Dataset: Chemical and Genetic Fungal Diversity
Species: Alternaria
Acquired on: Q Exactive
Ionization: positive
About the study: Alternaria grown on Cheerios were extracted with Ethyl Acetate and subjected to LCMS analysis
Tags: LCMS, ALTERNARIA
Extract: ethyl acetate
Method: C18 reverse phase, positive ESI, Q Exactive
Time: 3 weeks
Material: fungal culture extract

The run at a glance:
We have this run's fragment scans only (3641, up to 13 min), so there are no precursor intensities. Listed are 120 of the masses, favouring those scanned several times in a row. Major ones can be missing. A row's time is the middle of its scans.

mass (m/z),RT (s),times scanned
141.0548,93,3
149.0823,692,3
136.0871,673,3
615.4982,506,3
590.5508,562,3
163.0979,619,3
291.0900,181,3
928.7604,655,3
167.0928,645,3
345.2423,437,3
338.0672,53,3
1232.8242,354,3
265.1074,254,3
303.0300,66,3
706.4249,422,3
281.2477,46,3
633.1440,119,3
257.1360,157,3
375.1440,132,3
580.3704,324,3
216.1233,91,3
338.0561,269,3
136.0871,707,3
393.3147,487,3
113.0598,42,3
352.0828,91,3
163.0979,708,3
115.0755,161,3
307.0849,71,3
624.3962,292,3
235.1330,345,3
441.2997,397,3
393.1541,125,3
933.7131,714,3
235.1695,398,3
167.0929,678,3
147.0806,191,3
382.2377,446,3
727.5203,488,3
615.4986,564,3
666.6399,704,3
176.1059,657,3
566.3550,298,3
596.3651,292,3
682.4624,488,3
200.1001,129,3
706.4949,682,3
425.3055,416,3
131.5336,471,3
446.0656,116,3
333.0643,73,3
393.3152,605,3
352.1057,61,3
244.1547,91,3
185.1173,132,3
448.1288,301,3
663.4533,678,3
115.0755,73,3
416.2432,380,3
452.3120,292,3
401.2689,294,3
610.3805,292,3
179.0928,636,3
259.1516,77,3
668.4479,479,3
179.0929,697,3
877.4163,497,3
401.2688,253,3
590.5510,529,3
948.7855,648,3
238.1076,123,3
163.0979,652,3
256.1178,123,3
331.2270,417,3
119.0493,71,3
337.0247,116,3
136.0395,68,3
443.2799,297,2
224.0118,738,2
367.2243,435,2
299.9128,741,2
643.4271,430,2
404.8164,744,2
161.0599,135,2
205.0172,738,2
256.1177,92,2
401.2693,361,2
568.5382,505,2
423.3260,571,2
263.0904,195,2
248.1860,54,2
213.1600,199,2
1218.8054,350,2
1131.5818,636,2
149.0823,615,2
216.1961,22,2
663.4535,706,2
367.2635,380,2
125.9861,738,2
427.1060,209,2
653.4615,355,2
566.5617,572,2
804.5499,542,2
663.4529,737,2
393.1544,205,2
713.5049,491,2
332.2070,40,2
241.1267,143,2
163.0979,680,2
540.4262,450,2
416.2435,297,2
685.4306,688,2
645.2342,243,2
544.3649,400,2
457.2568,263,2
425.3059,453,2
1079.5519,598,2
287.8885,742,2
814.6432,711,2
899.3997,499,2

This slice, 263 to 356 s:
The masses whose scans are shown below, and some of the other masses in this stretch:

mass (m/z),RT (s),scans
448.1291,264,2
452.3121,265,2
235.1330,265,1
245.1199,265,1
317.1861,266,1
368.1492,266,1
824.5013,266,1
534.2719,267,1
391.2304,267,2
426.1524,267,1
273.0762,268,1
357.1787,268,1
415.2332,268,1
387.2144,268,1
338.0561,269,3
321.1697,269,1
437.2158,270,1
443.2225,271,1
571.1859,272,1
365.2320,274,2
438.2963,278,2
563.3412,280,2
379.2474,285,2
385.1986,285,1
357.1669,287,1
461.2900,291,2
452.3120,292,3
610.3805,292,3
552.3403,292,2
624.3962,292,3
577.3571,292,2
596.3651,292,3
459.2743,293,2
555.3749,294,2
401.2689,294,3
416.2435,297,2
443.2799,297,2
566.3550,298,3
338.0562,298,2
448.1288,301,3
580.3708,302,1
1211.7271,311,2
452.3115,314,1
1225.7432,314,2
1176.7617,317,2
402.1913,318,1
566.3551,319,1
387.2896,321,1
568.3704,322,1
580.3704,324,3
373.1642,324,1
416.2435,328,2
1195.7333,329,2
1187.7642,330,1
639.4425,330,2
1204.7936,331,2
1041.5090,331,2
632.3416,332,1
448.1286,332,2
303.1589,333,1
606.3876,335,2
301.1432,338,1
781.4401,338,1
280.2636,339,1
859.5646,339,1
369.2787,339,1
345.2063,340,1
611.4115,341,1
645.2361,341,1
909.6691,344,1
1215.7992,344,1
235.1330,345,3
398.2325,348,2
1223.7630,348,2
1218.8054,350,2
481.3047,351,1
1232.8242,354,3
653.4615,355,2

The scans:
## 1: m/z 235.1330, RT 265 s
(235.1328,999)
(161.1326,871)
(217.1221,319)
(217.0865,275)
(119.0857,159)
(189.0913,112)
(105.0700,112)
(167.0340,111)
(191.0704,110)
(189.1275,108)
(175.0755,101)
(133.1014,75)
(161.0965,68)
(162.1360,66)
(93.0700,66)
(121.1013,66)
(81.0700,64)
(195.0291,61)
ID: Ion C14H19O3+, likely [M+H]+ of C14H18O3; structure open. Confidence 0.80.
Candidates for C14H18O3 [M+H]+, with the chance of each: 3-oxatetracyclo[7.2.2.25,8.01,5]pentadecane-2,4-dione, O=C1OC(=O)C23CCC(CC2)C2CCC13CC2, p=0.07; CC1(C)CCCC2=C1CC1C(=O)OC(=O)C1C2, p=0.06; not listed, p=0.87
Peak formulas, by exact mass: 81.0700: C6H9+; 93.0700: C7H9+; 105.0700: C8H9+; 119.0857: C9H11+; 121.1013: C9H13+; 133.1014: C10H13+; 161.0965: C11H13O+ loss of C3H6O2; 161.1326: C12H17+ loss of C2H2O3; 175.0755: C11H11O2+ loss of C3H8O; 189.0913: C12H13O2+ loss of C2H6O; 189.1275: C13H17O+ loss of CH2O2; 191.0704: C11H11O3+ loss of C3H8; 217.1221: C14H17O2+ loss of H2O; 235.1328: C14H19O3+ precursor

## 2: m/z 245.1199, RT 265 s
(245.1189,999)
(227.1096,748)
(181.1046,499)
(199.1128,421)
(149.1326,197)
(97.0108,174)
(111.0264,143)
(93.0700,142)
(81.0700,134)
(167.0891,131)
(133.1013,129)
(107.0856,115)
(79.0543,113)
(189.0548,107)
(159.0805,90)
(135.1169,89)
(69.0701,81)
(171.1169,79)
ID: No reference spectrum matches. No formula scored well. Precursor loses H2O to 227.1096, CH2O2 + H2O to 181.1046. Small ions: 149.1326 C11H17+, 135.1169 C10H15+, 107.0856 C8H11+, 93.0700 C7H9+, 81.0700 C6H9+, 79.0543 C6H7+, 69.0701 C5H9+.

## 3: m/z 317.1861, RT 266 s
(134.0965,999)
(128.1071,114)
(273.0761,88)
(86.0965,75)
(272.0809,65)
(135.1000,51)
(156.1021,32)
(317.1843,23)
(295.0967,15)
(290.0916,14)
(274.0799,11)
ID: Tentative composition C18H25N2O3+. Confidence 0.89. Likely class: Carboxylic acids and derivatives.
Candidates for C18H26N2O4 [M+H-H2O]+, with the chance of each: Simplicilliumtide H, CCC(C)C(NC(C)=O)C(=O)N(C)C(Cc1ccccc1)C(=O)O, p=0.34; CC(=O)NC(CC(C)C)C(=O)N(C)C(Cc1ccccc1)C(=O)O (in silico), p=0.06; not listed, p=0.60
Peak formulas, by exact mass: 86.0965: C5H12N+; 128.1071: C7H14NO+; 134.0965: C9H12N+; 317.1843: C18H25N2O3+ precursor

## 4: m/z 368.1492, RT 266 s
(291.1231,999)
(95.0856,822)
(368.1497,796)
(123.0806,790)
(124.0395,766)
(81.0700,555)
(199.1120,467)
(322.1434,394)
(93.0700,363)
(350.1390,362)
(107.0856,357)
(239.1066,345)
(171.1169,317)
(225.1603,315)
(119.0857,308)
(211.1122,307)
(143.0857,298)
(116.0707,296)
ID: Tentative composition C21H22NO5+. Confidence 0.79.
Peak formulas, by exact mass: 81.0700: C6H9+; 93.0700: C7H9+; 95.0856: C7H11+; 107.0856: C8H11+; 116.0707: C5H10NO2+; 119.0857: C9H11+; 123.0806: C8H11O+; 124.0395: C6H6NO2+; 143.0857: C11H11+; 171.1169: C13H15+; 199.1120: C14H15O+; 211.1122: C15H15O+; 239.1066: C16H15O2+; 291.1231: C16H19O5+ loss of C5H3N; 322.1434: C20H20NO3+ loss of CH2O2; 350.1390: C21H20NO4+ loss of H2O; 368.1497: C21H22NO5+ precursor

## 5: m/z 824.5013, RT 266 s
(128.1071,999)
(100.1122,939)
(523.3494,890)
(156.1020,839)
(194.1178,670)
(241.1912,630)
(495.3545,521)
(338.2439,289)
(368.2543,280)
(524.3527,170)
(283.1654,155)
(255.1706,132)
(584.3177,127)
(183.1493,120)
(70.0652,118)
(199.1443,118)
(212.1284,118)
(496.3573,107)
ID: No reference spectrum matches. No formula scored well. Small ions: 156.1020 C8H14NO2+, 128.1071 C7H14NO+, 100.1122 C6H14N+, 70.0652 C4H8N+.

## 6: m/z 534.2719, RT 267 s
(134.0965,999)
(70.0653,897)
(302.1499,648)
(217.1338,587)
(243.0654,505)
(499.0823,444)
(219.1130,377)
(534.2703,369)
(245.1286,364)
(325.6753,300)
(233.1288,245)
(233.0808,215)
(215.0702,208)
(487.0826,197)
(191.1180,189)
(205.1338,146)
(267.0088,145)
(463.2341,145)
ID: Ion C29H36N5O5+, likely [M+H]+ of C29H35N5O5; structure open. Confidence 0.96. Likely class: Carboxylic acids and derivatives.
Candidates for C29H35N5O5 [M+H]+, with the chance of each: CC1NC(=O)C(Cc2ccccc2)N(C)C(=O)CNC(=O)C(Cc2ccccc2)NC(=O)C2CCCN2C1=O (in silico), p=0.20; not listed, p=0.80
Peak formulas, by exact mass: 70.0653: C4H8N+; 134.0965: C9H12N+; 191.1180: C11H15N2O+; 205.1338: C12H17N2O+; 215.0702: C13H11O3+; 217.1338: C13H17N2O+; 219.1130: C12H15N2O2+; 233.0808: C13H13O4+; 233.1288: C13H17N2O2+; 243.0654: C14H11O4+; 245.1286: C14H17N2O2+; 302.1499: C16H20N3O3+; 463.2341: C26H31N4O4+ loss of C3H5NO; 534.2703: C29H36N5O5+ precursor

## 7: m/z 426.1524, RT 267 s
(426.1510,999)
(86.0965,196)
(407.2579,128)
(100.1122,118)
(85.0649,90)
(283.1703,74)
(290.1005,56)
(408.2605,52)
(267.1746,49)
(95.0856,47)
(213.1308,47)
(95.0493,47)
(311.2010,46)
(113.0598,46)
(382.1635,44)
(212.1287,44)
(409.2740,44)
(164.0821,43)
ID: Tentative composition C21H25NNaO7+. A better scan would help confirm this. Confidence 0.81.
Peak formulas, by exact mass: 85.0649: C5H9O+; 86.0965: C5H12N+; 95.0493: C6H7O+; 95.0856: C7H11+; 100.1122: C6H14N+; 113.0598: C6H9O2+; 212.1287: C11H18NO3+; 267.1746: C19H23O+; 283.1703: C19H23O2+; 290.1005: C13H17NNaO5+; 382.1635: C20H25NNaO5+ loss of CO2; 426.1510: C21H25NNaO7+ precursor

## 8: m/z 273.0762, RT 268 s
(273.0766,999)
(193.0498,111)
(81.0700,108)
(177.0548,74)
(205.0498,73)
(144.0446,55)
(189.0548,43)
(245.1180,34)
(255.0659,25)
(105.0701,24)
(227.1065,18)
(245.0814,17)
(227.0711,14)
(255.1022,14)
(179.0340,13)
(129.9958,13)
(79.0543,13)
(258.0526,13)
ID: The ion is C15H13O5+. Confidence 1.00.
Peak formulas, by exact mass: 79.0543: C6H7+; 105.0701: C8H9+; 177.0548: C10H9O3+ loss of C5H4O2; 179.0340: C9H7O4+ loss of C6H6O; 189.0548: C11H9O3+ loss of C4H4O2; 193.0498: C10H9O4+ loss of C5H4O; 205.0498: C11H9O4+ loss of C4H4O; 227.0711: C14H11O3+ loss of CH2O2; 245.0814: C14H13O4+ loss of CO; 255.0659: C15H11O4+ loss of H2O; 258.0526: C14H10O5+•; 273.0766: C15H13O5+ precursor

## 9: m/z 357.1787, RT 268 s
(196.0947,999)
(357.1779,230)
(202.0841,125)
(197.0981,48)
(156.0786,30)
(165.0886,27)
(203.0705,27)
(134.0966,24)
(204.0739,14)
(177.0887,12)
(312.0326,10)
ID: Ion C18H26N2NaO4+, likely [M+Na]+ of C18H26N2O4; structure open. Confidence 1.00. Likely class: Carboxylic acids and derivatives.
Candidates for C18H26N2O4 [M+Na]+, with the chance of each: Simplicilliumtide H, CCC(C)C(NC(C)=O)C(=O)N(C)C(Cc1ccccc1)C(=O)O, p=0.28; CC(=O)NC(CC(C)C)C(=O)N(C)C(Cc1ccccc1)C(=O)O (in silico), p=0.10; CC(NC(=O)C(C)(C)C)C(=O)N(C)C(Cc1ccccc1)C(=O)O, p=0.06; not listed, p=0.56
Peak formulas, by exact mass: 196.0947: C8H15NNaO3+; 202.0841: C10H13NNaO2+; 357.1779: C18H26N2NaO4+ precursor

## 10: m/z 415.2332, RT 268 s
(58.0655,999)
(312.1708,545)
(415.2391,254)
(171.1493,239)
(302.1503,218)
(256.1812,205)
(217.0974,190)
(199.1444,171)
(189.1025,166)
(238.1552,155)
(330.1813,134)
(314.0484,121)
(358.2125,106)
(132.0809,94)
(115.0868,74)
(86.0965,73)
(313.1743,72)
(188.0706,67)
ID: Level 3: C22H30N4O4 | [M+H]+ | Tentoxin or isomer | CC(C)CC1NC(=O)C(C)N(C)C(=O)CNC(=O)C(=Cc2ccccc2)N(C)C1=O. (Organic acids and derivatives / Carboxylic acids and derivatives).
Peak formulas, by exact mass: 58.0655: C3H8N+; 86.0965: C5H12N+; 115.0868: C5H11N2O+; 132.0809: C9H10N+; 171.1493: C9H19N2O+; 188.0706: C11H10NO2+; 189.1025: C11H13N2O+; 199.1444: C10H19N2O2+; 217.0974: C12H13N2O2+; 238.1552: C12H20N3O2+; 256.1812: C16H22N3+; 302.1503: C16H20N3O3+; 312.1708: C18H22N3O2+; 330.1813: C18H24N3O3+ loss of C4H7NO; 358.2125: C20H28N3O3+ loss of C2H3NO; 415.2391: C22H31N4O4+ precursor

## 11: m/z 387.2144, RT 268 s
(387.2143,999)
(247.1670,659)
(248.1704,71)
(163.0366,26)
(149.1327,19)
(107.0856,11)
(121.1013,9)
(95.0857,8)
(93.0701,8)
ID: Ion C21H32NaO5+, likely [M+Na]+ of C21H32O5; structure open. Confidence 0.98.
Candidates for C21H32O5 [M+Na]+, with the chance of each: Talarolutin B, CC1CC(=O)C2=C(O1)OC1(C)CCC3C(C)(C)C(O)CC(O)C3(C)C1C2, p=0.22; Tricycloalternarene 6a, CC(CCC(O)C(C)(C)O)C1=CCC2(C)OC3=C(CC12)C(=O)CCC3O, p=0.11; Tricycloalternarene E, CC(CO)CCCC(C)C1=CCC2(C)OC3=C(CC12O)C(=O)C(O)CC3, p=0.11; Tricycloalternarene 6b, CC(CCC(O)C(C)(C)O)C1=CCC2(C)OC3=C(CC12)C(=O)C(O)CC3, p=0.08; not listed, p=0.48
Peak formulas, by exact mass: 247.1670: C14H24NaO2+; 387.2143: C21H32NaO5+ precursor

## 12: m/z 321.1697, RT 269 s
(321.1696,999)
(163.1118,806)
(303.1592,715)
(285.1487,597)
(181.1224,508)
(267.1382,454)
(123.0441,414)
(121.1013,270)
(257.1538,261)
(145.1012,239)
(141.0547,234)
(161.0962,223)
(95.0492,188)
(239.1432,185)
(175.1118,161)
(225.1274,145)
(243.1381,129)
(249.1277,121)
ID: Ion C18H25O5+, likely [M+H]+ of C18H24O5; structure open. Confidence 0.97.
Candidates for C18H24O5 [M+H]+, with the chance of each: CC12CCC3C(CCC4(O)C(O)C(=O)C=CC34O)C1CCC2=O, p=0.04; Tricycloalternarene L, CC(CCC(=O)O)C1=CCC2(C)OC3=C(CC12)C(=O)CCC3O, p=0.03; Tricycloalternarene a, CC(CCC(=O)O)C1=CCC2(C)OC3=C(CC12)C(=O)C(O)CC3, p=0.03; not listed, p=0.90
Peak formulas, by exact mass: 95.0492: C6H7O+; 121.1013: C9H13+; 123.0441: C7H7O2+; 141.0547: C7H9O3+; 145.1012: C11H13+; 161.0962: C11H13O+; 163.1118: C11H15O+; 175.1118: C12H15O+; 181.1224: C11H17O2+; 225.1274: C16H17O+; 239.1432: C17H19O+; 243.1381: C16H19O2+ loss of C2H6O3; 249.1277: C18H17O+; 257.1538: C17H21O2+ loss of CH2O2 + H2O; 267.1382: C18H19O2+ loss of 3 H2O; 285.1487: C18H21O3+ loss of 2 H2O; 303.1592: C18H23O4+ loss of H2O; 321.1696: C18H25O5+ precursor

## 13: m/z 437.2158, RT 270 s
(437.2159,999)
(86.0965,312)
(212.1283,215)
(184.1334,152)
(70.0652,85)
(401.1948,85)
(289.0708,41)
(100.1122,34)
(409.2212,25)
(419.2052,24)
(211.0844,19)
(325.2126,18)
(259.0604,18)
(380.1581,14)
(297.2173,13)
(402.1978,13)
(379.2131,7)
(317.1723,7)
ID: Elutes with scan 10, and the two masses fit one molecule, C22H30N4O4, as [M+H]+ there and [M+Na]+ here. [M+Na]+ of C22H30N4O4; probably Tentoxin, CC(C)CC1NC(=O)C(C)N(C)C(=O)CNC(=O)C(=Cc2ccccc2)N(C)C1=O or a near isomer. Confidence 0.80. Likely class: Carboxylic acids and derivatives.
Peak formulas, by exact mass: 70.0652: C4H8N+; 86.0965: C5H12N+; 100.1122: C6H14N+; 184.1334: C10H18NO2+; 211.0844: C11H12N2NaO+; 212.1283: C11H18NO3+; 380.1581: C19H23N3NaO4+ loss of C3H7N; 409.2212: C21H30N4NaO3+ loss of CO; 419.2052: C22H28N4NaO3+ loss of H2O; 437.2159: C22H30N4NaO4+ precursor

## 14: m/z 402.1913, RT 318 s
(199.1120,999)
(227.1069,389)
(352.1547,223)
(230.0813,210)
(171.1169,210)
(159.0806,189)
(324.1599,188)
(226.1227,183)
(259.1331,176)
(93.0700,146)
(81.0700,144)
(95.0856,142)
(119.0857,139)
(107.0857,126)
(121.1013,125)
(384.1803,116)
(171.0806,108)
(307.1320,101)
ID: Ion C22H28NO6+, likely [M+H]+ of C22H27NO6; structure open. Confidence 0.95.
Candidates for C22H27NO6 [M+H]+, with the chance of each: Lucilactaene, CC=C(C=C(C)C=CC=CC=C(C)C(=O)C1C(O)=NC2(O)CCOC12)C(=O)OC, p=0.32; CC=C(C=C(C)C=CC=CC=C(C)C(=O)C12OC1C(CCO)NC2=O)C(=O)OC, p=0.15; not listed, p=0.53
Peak formulas, by exact mass: 81.0700: C6H9+; 93.0700: C7H9+; 95.0856: C7H11+; 107.0857: C8H11+; 119.0857: C9H11+; 121.1013: C9H13+; 159.0806: C11H11O+; 171.0806: C12H11O+; 171.1169: C13H15+; 199.1120: C14H15O+; 226.1227: C15H16NO+; 227.1069: C15H15O2+; 230.0813: C13H12NO3+; 259.1331: C16H19O3+; 307.1320: C20H19O3+; 324.1599: C20H22NO3+ loss of C2H6O3; 352.1547: C21H22NO4+; 384.1803: C22H26NO5+ loss of H2O

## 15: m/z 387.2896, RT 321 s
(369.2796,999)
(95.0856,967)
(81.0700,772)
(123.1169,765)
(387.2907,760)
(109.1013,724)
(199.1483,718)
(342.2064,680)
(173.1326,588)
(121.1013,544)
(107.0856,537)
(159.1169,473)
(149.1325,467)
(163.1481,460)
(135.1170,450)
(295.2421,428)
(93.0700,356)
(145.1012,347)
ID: Level 3: related to the [M+H-2H2O]+ ion of Lithocholic acid, CC(CCC(=O)O)C1CCC2C3CCC4CC(O)CCC4(C)C3CCC12C, with +CH2O2 (+46.0055 Da). (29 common, 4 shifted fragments) Ion formula C25H39O3+. The formula is firmer than the structure.
Peak formulas, by exact mass: 81.0700: C6H9+; 93.0700: C7H9+; 95.0856: C7H11+; 107.0856: C8H11+; 109.1013: C8H13+; 121.1013: C9H13+; 123.1169: C9H15+; 135.1170: C10H15+; 145.1012: C11H13+; 149.1325: C11H17+; 159.1169: C12H15+; 163.1481: C12H19+; 173.1326: C13H17+; 199.1483: C15H19+; 369.2796: C25H37O2+ loss of H2O; 387.2907: C25H39O3+ precursor

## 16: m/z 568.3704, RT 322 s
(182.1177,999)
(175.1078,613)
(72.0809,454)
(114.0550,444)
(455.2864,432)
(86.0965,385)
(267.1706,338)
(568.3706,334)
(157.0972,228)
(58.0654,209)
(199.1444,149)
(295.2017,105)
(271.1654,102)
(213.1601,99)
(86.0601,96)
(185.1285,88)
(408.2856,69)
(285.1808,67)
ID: Ion C28H50N5O7+, likely [M+H]+ of C28H49N5O7; structure open. Confidence 1.00. Likely class: Peptidomimetics.
Peak formulas, by exact mass: 58.0654: C3H8N+; 72.0809: C4H10N+; 86.0601: C4H8NO+; 86.0965: C5H12N+; 114.0550: C5H8NO2+; 157.0972: C7H13N2O2+; 175.1078: C7H15N2O3+; 182.1177: C10H16NO2+; 185.1285: C9H17N2O2+; 199.1444: C10H19N2O2+; 213.1601: C11H21N2O2+; 267.1706: C14H23N2O3+; 271.1654: C13H23N2O4+; 285.1808: C14H25N2O4+; 295.2017: C16H27N2O3+; 408.2856: C22H38N3O4+; 455.2864: C22H39N4O6+; 568.3706: C28H50N5O7+ precursor

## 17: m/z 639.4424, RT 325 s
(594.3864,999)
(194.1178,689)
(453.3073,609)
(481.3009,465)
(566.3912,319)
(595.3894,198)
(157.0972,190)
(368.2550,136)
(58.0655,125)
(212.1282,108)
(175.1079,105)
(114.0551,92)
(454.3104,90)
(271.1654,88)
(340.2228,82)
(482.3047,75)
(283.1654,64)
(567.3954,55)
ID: Tentative composition C32H59N6O7+. Confidence 0.63.
Peak formulas, by exact mass: 58.0655: C3H8N+; 114.0551: C5H8NO2+; 157.0972: C7H13N2O2+; 175.1079: C7H15N2O3+; 194.1178: C11H16NO2+; 212.1282: C11H18NO3+; 271.1654: C13H23N2O4+; 283.1654: C14H23N2O4+; 340.2228: C17H30N3O4+; 368.2550: C19H34N3O4+; 453.3073: C23H41N4O5+; 481.3009: C24H41N4O6+; 566.3912: C29H52N5O6+ loss of C3H7NO; 594.3864: C30H52N5O7+ loss of C2H7N

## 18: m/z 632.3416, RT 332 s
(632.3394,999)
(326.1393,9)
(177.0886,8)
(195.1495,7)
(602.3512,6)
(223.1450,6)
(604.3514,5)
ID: Ion C30H51KN5O7+, likely [M+K]+ of C30H51N5O7; structure open. Confidence 0.91. Likely class: Peptidomimetics. This ion alone may not settle the call.
Peak formulas, by exact mass: 195.1495: C11H19N2O+; 223.1450: C12H19N2O2+; 632.3394: C30H51KN5O7+ precursor

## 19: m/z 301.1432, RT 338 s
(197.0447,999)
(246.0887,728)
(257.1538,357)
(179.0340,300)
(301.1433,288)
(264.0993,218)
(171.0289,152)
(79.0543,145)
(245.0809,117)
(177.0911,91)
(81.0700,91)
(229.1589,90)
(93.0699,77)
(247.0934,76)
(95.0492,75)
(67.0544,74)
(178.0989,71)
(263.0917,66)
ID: Tentative composition C18H21O4+. Confidence 0.78.
Peak formulas, by exact mass: 67.0544: C5H7+; 79.0543: C6H7+; 81.0700: C6H9+; 93.0699: C7H9+; 95.0492: C6H7O+; 177.0911: C11H13O2+; 179.0340: C9H7O4+; 229.1589: C16H21O+ loss of C2O3; 245.0809: C14H13O4+ loss of C4H8; 246.0887: C14H14O4+•; 257.1538: C17H21O2+ loss of CO2; 301.1433: C18H21O4+ precursor

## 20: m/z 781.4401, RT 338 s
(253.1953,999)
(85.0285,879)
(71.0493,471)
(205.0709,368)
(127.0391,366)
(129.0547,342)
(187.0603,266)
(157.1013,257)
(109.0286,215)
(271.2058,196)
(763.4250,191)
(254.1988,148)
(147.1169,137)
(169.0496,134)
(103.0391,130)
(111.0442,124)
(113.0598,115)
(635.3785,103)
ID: Ion C41H65O14+, likely [M+H]+ of C41H64O14; structure open. Confidence 0.81. Likely class: Steroids and steroid derivatives.
Peak formulas, by exact mass: 71.0493: C4H7O+; 85.0285: C4H5O2+; 103.0391: C4H7O3+; 109.0286: C6H5O2+; 111.0442: C6H7O2+; 113.0598: C6H9O2+; 127.0391: C6H7O3+; 129.0547: C6H9O3+; 147.1169: C11H15+; 157.1013: C12H13+; 169.0496: C8H9O4+; 187.0603: C8H11O5+; 205.0709: C8H13O6+; 253.1953: C19H25+; 271.2058: C19H27O+; 635.3785: C35H55O10+; 763.4250: C41H63O13+ loss of H2O

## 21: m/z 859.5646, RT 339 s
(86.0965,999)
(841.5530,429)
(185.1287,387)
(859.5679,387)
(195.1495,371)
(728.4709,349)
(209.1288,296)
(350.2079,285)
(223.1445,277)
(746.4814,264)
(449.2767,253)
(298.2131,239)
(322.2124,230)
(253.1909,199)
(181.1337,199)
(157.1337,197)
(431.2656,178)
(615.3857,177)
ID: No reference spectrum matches. No formula scored well. Precursor loses H2O to 841.5530. Small ions: 157.1337 C8H17N2O+, 86.0965 C5H12N+. Often a marker: 86.0965 (leucine or isoleucine immonium); isomers are possible.

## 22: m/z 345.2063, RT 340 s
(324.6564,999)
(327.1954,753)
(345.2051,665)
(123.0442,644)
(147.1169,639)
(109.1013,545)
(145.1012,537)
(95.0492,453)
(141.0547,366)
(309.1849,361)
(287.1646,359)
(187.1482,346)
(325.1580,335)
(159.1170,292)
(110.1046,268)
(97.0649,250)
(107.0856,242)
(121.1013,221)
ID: The ion is C21H29O4+. Confidence 1.00.
Peak formulas, by exact mass: 95.0492: C6H7O+; 97.0649: C6H9O+; 107.0856: C8H11+; 109.1013: C8H13+; 121.1013: C9H13+; 123.0442: C7H7O2+; 141.0547: C7H9O3+; 145.1012: C11H13+; 147.1169: C11H15+; 159.1170: C12H15+; 187.1482: C14H19+; 287.1646: C18H23O3+ loss of C3H6O; 309.1849: C21H25O2+ loss of 2 H2O; 327.1954: C21H27O3+ loss of H2O; 345.2051: C21H29O4+ precursor

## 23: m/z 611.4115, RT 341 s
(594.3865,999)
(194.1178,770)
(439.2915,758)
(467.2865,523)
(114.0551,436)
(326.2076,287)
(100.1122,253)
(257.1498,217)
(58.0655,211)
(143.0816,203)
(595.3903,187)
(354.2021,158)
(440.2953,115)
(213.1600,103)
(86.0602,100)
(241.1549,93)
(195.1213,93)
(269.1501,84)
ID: Ion C30H55N6O7+, likely [M+NH4]+ of C30H51N5O7; structure open. Confidence 0.81. Likely class: Peptidomimetics.
Peak formulas, by exact mass: 58.0655: C3H8N+; 86.0602: C4H8NO+; 100.1122: C6H14N+; 114.0551: C5H8NO2+; 143.0816: C6H11N2O2+; 194.1178: C11H16NO2+; 213.1600: C11H21N2O2+; 241.1549: C12H21N2O3+; 257.1498: C12H21N2O4+; 326.2076: C16H28N3O4+; 354.2021: C17H28N3O5+; 439.2915: C22H39N4O5+; 467.2865: C23H39N4O6+; 594.3865: C30H52N5O7+ loss of NH3

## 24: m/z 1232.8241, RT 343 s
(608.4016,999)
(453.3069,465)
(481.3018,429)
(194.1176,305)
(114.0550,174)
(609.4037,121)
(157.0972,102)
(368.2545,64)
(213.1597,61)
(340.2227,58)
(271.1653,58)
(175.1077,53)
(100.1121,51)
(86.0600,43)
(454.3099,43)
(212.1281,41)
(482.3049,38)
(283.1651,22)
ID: The ion is C62H110N11O14+. This ion alone may not settle the call. Confidence 0.91.
Peak formulas, by exact mass: 86.0600: C4H8NO+; 100.1121: C6H14N+; 114.0550: C5H8NO2+; 157.0972: C7H13N2O2+; 175.1077: C7H15N2O3+; 194.1176: C11H16NO2+; 212.1281: C11H18NO3+; 213.1597: C11H21N2O2+; 271.1653: C13H23N2O4+; 340.2227: C17H30N3O4+

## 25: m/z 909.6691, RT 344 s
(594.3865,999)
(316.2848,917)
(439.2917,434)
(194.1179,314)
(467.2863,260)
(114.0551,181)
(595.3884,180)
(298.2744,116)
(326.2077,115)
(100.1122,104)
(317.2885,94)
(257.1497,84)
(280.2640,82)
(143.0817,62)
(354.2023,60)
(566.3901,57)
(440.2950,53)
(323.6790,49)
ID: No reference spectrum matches. No formula scored well. Small ions: 143.0817 C6H11N2O2+, 114.0551 C5H8NO2+, 100.1122 C6H14N+.

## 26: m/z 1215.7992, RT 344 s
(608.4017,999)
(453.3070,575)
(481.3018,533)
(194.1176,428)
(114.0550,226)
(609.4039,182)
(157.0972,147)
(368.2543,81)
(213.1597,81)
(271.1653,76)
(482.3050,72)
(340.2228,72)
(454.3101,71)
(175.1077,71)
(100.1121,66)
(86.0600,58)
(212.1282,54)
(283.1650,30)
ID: The ion is C62H107N10O14+. Confidence 0.93. Likely class: Peptidomimetics.
Peak formulas, by exact mass: 86.0600: C4H8NO+; 100.1121: C6H14N+; 114.0550: C5H8NO2+; 157.0972: C7H13N2O2+; 175.1077: C7H15N2O3+; 194.1176: C11H16NO2+; 212.1282: C11H18NO3+; 213.1597: C11H21N2O2+; 271.1653: C13H23N2O4+; 340.2228: C17H30N3O4+; 368.2543: C19H34N3O4+

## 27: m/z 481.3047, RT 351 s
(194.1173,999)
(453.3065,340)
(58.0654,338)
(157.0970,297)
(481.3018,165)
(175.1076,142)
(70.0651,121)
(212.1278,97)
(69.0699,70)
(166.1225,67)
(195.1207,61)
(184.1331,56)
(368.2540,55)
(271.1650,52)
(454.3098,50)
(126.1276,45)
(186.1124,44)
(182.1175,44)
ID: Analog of Destruxin B (CCC(C)C1NC(=O)C2CCCN2C(=O)C(CC(C)C)OC(=O)CCNC(=O)C(C)N(C)C(=O)C(C(C)C)N(C)C1=O); mass difference -113.0841, -C6H11NO. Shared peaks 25, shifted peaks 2. Formula C24H40N4O6, [M+H]+. The formula is firmer than the structure.
Peak formulas, by exact mass: 58.0654: C3H8N+; 69.0699: C5H9+; 70.0651: C4H8N+; 126.1276: C8H16N+; 157.0970: C7H13N2O2+; 166.1225: C10H16NO+; 175.1076: C7H15N2O3+; 182.1175: C10H16NO2+; 184.1331: C10H18NO2+; 186.1124: C9H16NO3+; 194.1173: C11H16NO2+; 212.1278: C11H18NO3+; 271.1650: C13H23N2O4+; 368.2540: C19H34N3O4+; 453.3065: C23H41N4O5+ loss of CO; 481.3018: C24H41N4O6+ precursor

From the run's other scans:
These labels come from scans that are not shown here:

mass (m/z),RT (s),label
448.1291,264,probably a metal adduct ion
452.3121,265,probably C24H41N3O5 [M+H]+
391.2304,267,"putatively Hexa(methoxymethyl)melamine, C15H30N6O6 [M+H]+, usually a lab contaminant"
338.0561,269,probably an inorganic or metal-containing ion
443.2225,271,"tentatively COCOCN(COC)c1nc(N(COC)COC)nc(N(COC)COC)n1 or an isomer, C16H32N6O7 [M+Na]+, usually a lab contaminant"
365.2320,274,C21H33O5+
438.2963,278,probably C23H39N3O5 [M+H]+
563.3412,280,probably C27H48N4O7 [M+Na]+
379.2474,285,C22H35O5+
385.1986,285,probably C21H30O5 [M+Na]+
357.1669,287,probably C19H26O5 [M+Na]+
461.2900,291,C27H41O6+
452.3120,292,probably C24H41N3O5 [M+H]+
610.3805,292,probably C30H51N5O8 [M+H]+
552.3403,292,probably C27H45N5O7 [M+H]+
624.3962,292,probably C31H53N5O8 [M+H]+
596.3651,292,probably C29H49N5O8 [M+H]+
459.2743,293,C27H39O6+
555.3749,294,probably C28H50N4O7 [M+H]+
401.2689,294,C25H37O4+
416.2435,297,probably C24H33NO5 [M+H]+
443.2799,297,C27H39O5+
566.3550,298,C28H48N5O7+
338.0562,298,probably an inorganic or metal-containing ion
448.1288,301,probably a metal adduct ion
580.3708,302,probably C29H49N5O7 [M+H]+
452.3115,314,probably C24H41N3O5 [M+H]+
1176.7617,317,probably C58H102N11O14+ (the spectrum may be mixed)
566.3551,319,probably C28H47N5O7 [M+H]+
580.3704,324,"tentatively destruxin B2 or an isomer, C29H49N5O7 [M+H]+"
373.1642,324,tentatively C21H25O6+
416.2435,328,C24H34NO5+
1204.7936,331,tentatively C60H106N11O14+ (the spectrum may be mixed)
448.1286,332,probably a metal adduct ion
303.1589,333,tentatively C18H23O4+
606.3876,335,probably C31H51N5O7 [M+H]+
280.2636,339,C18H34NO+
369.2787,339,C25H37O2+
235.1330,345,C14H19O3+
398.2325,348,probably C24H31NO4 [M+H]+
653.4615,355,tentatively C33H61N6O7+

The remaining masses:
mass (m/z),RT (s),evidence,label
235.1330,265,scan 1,probably C14H18O3 [M+H]+
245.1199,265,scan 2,no label
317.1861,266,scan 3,tentatively C18H25N2O3+
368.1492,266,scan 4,tentatively C21H22NO5+
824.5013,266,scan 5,no label
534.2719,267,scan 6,probably C29H35N5O5 [M+H]+
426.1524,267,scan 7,tentatively C21H25NNaO7+
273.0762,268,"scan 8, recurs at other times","C15H13O5+ (perhaps background, or a peak's tail)"
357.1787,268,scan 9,probably C18H26N2O4 [M+Na]+
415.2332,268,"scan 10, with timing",probably [M+H]+ of the molecule that gives 437.2158 (likely Tentoxin or an isomer)
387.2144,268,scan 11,probably C21H32O5 [M+Na]+
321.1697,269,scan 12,probably C18H24O5 [M+H]+
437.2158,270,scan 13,"likely Tentoxin or an isomer, C22H30N4O4 [M+Na]+"
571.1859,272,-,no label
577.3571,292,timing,probably [M+Na]+ of the molecule that gives 555.3749 (C28H50N4O7)
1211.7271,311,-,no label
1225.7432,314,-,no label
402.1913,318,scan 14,probably C22H27NO6 [M+H]+
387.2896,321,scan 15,C25H39O3+
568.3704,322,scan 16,probably C28H49N5O7 [M+H]+
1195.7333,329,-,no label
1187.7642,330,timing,probably [2M+H]+ of the molecule that gives 632.3416 (C30H51N5O7)
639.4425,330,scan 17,tentatively C32H59N6O7+
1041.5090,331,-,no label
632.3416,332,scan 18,probably C30H51N5O7 [M+K]+
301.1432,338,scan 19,tentatively C18H21O4+
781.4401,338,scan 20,probably C41H64O14 [M+H]+
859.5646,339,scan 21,no label
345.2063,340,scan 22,C21H29O4+
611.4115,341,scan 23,probably C30H51N5O7 [M+NH4]+
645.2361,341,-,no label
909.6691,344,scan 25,no label
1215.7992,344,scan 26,C62H107N10O14+
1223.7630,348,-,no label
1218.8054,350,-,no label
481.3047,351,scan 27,probably C24H40N4O6 [M+H]+
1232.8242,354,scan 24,probably C62H110N11O14+

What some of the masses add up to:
- At 270 s, 2 masses probably come from one molecule, likely Tentoxin or an isomer (C22H30N4O4): 437.2158 [M+Na]+ and 415.2332 [M+H]+.
- At 294 s, 2 masses probably come from one molecule, C28H50N4O7: 555.3749 [M+H]+ and 577.3571 [M+Na]+.
- At 332 s, 2 masses probably come from one molecule, C30H51N5O7: 632.3416 [M+K]+ and 1187.7642 [2M+H]+.